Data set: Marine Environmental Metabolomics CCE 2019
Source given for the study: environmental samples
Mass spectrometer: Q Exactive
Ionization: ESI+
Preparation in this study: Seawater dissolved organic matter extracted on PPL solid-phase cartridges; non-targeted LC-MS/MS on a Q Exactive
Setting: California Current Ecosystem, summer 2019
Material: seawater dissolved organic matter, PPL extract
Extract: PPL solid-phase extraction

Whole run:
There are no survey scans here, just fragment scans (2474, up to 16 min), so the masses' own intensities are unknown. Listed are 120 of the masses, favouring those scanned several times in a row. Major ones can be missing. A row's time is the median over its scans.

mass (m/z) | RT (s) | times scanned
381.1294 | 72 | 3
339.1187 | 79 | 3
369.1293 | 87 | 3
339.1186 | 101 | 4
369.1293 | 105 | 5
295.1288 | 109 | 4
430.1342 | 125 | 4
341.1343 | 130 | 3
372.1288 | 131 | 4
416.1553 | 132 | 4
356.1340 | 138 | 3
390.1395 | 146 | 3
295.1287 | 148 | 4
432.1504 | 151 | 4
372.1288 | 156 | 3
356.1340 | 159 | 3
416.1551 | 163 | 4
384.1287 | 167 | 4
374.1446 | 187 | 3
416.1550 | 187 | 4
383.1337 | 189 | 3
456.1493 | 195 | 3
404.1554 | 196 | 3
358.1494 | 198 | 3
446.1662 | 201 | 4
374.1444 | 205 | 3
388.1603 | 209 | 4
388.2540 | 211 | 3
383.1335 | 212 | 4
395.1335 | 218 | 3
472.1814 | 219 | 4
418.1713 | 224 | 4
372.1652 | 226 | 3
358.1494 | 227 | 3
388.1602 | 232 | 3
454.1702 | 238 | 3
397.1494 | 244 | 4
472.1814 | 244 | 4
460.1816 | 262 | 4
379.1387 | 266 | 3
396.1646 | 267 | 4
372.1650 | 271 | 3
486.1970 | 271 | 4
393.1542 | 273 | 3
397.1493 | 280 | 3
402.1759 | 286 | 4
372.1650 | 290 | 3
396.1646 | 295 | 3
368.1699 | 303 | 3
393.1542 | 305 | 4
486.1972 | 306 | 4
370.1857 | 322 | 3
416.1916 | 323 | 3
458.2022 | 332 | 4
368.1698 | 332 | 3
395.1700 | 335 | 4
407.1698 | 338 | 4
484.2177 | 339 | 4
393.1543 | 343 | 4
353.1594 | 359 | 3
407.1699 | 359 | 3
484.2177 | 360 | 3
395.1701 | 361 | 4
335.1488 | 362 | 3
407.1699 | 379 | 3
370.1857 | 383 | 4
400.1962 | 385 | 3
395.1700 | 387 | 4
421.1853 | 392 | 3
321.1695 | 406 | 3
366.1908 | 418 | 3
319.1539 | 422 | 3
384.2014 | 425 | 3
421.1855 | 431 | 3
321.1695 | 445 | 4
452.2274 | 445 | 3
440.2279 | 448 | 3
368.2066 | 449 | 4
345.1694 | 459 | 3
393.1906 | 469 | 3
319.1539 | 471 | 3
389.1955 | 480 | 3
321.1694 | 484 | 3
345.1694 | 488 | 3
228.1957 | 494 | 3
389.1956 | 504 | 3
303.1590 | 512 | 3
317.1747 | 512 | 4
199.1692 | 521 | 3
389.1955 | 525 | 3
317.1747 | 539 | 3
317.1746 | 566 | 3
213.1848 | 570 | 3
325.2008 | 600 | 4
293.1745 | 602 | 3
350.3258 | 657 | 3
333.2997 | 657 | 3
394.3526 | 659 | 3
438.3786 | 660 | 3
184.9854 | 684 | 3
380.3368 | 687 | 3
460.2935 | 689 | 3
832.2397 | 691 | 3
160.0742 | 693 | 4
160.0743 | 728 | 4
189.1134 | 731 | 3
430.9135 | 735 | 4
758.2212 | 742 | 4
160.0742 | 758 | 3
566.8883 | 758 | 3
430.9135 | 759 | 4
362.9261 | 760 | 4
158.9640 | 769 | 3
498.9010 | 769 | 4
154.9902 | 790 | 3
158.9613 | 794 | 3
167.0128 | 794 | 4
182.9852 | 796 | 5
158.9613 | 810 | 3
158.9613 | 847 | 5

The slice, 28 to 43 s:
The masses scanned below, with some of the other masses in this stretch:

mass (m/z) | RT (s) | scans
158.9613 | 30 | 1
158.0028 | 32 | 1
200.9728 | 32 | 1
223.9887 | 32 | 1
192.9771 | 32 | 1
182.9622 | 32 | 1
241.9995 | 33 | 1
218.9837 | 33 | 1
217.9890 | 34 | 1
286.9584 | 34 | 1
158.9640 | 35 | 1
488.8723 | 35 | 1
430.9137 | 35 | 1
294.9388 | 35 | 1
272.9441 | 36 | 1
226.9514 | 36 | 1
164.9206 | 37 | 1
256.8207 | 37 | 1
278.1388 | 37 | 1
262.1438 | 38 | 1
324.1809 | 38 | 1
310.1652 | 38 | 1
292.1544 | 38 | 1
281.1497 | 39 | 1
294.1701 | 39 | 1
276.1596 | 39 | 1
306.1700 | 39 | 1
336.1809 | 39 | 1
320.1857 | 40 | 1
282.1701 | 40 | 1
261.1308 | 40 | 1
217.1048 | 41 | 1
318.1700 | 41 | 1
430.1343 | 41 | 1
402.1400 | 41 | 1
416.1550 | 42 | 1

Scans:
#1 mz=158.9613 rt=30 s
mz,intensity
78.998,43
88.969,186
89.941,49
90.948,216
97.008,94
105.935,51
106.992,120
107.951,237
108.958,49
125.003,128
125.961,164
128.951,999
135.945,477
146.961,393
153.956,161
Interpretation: Reads as salt cluster ion.

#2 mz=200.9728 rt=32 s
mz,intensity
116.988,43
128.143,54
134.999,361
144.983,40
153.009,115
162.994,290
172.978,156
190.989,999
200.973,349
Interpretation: Reads as calcium adduct ion (CaC8H3NO3+).

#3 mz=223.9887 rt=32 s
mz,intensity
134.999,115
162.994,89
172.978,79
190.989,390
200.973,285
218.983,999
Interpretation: Reads as metal adduct ion.

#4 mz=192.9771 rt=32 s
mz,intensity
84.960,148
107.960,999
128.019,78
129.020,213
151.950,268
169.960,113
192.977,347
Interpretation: Reads as calcium adduct ion (CaC3H4N3O3Na+).

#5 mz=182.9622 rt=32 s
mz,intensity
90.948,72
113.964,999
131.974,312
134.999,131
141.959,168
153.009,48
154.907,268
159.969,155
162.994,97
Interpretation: Reads as inorganic or metal-containing ion. This scan alone may not settle the call.

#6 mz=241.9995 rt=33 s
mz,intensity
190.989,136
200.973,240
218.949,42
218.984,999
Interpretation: Reads as inorganic or metal-containing ion.

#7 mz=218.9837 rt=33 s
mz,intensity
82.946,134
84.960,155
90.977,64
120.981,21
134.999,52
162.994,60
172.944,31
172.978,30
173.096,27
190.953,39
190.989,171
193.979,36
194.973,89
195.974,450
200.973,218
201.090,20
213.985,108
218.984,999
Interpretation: Reads as inorganic or metal-containing ion.

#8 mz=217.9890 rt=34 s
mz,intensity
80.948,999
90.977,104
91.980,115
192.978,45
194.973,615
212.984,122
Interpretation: Reads as inorganic or metal-containing ion.

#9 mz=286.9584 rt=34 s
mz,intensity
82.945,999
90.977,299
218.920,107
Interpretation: Reads as inorganic or metal-containing ion.

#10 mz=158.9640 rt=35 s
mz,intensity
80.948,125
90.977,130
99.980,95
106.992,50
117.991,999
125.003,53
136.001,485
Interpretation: Reads as salt cluster ion. This scan alone may not settle the call.

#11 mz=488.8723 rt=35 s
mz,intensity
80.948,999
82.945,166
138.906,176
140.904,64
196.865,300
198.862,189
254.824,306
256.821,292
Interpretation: Reads as inorganic or metal-containing ion.

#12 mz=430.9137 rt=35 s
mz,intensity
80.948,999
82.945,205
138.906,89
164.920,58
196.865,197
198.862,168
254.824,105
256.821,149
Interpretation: Reads as salt cluster ion.

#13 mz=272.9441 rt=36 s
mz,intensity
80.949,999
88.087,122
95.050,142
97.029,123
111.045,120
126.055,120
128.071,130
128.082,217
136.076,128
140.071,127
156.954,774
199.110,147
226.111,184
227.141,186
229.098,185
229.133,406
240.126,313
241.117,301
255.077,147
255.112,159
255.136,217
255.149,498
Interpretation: Reads as inorganic or metal-containing ion. This scan alone may not settle the call.

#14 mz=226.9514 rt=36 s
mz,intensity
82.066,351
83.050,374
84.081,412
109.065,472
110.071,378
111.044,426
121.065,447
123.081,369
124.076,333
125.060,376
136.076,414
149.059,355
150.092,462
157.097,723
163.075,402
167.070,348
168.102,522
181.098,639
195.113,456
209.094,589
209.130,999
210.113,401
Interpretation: Reads as salt cluster ion. This scan alone may not settle the call.

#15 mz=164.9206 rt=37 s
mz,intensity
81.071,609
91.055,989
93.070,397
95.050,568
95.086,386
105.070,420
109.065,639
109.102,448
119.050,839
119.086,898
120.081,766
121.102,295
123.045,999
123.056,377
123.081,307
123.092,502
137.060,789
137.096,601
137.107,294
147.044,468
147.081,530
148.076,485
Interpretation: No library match. Formula: undetermined.

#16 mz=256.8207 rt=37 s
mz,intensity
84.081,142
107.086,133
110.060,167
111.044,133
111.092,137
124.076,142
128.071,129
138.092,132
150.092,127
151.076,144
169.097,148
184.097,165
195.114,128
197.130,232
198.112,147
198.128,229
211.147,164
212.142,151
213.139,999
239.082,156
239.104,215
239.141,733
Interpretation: Reads as inorganic or metal-containing ion. This scan alone may not settle the call.

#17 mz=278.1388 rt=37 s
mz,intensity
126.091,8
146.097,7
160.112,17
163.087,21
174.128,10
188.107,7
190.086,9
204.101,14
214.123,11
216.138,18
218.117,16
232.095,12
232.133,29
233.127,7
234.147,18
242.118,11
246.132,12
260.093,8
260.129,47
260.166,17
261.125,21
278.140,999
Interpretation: Ion formula C15H20NO4+; adduct and structure open. This scan alone may not settle the call.

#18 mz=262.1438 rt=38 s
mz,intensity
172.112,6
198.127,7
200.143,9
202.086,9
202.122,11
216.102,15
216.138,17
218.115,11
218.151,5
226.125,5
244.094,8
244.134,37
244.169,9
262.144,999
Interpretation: Ion formula C15H20NO3+; adduct and structure open. This scan alone may not settle the call.

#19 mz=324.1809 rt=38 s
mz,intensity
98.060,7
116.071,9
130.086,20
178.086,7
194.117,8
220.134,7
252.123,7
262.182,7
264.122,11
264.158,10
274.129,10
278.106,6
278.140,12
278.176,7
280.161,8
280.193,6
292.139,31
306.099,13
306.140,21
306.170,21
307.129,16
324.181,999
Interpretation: Best ion formula, uncertain: C17H26NO5+. This ion alone may not settle the call.

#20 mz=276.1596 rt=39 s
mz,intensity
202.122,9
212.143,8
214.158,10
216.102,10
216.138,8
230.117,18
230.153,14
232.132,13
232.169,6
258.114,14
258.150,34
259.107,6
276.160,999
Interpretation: Ion formula C16H22NO3+; adduct and structure open. This scan alone may not settle the call.

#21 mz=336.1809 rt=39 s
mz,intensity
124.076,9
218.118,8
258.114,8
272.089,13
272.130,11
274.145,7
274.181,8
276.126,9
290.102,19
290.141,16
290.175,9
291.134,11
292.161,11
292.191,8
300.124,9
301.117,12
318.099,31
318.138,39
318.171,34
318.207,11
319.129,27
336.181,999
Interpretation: Best ion formula, uncertain: C18H26NO5+. This scan alone may not settle the call.

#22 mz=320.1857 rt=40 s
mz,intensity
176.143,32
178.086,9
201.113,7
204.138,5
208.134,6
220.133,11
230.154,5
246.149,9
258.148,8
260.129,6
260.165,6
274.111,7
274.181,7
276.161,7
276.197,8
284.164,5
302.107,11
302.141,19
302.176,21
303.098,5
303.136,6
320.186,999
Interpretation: Ion C18H26NO4+, likely [M+H]+ of C18H25NO4; structure open.
Peak assignments:
- m/z 176.143 C12H18N+
- m/z 178.086 C10H12NO2+
- m/z 201.113 C10H17O4+
- m/z 204.138 C13H18NO+
- m/z 208.134 C12H18NO2+
- m/z 220.133 C13H18NO2+
- m/z 230.154 C15H20NO+
- m/z 246.149 C15H20NO2+
- m/z 260.129 C15H18NO3+
- m/z 260.165 C16H22NO2+
- m/z 274.181 C17H24NO2+
- m/z 276.197 C17H26NO2+
- m/z 284.164 C18H22NO2+
- m/z 302.176 C18H24NO3+
- m/z 320.186 precursor
Possible structures for C18H25NO4 [M+H]+ (probability):
- CC1=CC2(CCCCN3C(C4CC(C)C(=O)O4)CCC32)OC1=O (21%)
- something else (79%)

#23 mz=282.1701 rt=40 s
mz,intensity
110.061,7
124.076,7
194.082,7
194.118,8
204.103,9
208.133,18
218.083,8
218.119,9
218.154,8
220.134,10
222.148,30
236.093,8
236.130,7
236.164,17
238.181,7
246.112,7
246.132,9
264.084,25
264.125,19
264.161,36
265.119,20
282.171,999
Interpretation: Ion C15H24NO4+, likely [M+H]+ of C15H23NO4; structure open.
Peak assignments:
- m/z 110.061 C6H8NO+
- m/z 124.076 C7H10NO+
- m/z 194.082 C10H12NO3+
- m/z 194.118 C11H16NO2+
- m/z 204.103 C12H14NO2+
- m/z 208.133 C12H18NO2+
- m/z 218.119 C13H16NO2+
- m/z 218.154 C14H20NO+
- m/z 220.134 C13H18NO2+
- m/z 238.181 C14H24NO2+
- m/z 264.161 C15H22NO3+
- m/z 282.171 precursor

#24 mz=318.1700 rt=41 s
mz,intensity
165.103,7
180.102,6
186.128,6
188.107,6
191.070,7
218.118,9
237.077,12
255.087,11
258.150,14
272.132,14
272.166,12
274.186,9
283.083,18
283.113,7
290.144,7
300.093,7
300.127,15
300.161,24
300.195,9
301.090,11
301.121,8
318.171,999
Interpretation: Ion formula C18H24NO4+; adduct and structure open.

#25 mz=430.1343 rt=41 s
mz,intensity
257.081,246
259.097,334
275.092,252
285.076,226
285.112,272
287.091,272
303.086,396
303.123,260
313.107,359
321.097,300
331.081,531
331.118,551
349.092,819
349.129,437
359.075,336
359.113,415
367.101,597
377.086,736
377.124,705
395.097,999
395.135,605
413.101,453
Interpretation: Ion C18H24NO11+, likely [M+NH4]+ of C18H20O11; structure open.

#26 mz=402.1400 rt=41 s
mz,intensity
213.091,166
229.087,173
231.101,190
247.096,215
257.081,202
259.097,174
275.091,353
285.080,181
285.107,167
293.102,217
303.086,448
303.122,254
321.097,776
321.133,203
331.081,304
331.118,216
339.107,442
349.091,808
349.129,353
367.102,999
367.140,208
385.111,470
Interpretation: Ion C17H24NO10+, likely [M+NH4]+ of C17H20O10; structure open.

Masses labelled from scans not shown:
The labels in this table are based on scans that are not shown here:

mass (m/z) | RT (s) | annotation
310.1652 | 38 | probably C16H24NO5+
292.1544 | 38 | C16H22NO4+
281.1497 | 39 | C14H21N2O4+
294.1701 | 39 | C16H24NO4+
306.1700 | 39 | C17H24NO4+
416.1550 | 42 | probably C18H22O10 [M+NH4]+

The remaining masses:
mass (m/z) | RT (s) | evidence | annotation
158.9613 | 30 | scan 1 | probably a salt cluster ion
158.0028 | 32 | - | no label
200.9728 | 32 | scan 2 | probably a calcium adduct ion
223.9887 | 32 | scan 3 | probably a metal adduct ion
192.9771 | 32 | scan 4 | probably a calcium adduct ion
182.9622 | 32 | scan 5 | probably an inorganic or metal-containing ion
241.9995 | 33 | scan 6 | probably an inorganic or metal-containing ion
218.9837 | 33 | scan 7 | probably an inorganic or metal-containing ion
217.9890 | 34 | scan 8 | probably an inorganic or metal-containing ion
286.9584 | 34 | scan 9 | probably an inorganic or metal-containing ion
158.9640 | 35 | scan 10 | probably a salt cluster ion
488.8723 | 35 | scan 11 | probably an inorganic or metal-containing ion
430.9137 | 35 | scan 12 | probably a salt cluster ion
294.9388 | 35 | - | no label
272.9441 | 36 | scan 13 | probably an inorganic or metal-containing ion
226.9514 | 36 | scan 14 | probably a salt cluster ion
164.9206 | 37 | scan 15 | no label
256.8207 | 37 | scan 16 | probably an inorganic or metal-containing ion
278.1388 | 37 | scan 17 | probably C15H20NO4+
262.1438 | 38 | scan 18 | probably C15H20NO3+
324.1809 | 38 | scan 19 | tentatively C17H26NO5+
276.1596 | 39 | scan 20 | probably C16H22NO3+
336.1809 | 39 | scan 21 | tentatively C18H26NO5+
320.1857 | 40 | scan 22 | probably C18H25NO4 [M+H]+
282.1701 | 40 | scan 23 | probably C15H23NO4 [M+H]+
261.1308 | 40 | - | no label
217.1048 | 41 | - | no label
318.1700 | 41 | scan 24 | probably C18H24NO4+
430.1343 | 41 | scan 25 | probably C18H20O11 [M+NH4]+
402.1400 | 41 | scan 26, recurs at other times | probably C17H20O10 [M+NH4]+ (perhaps background, or a peak's tail)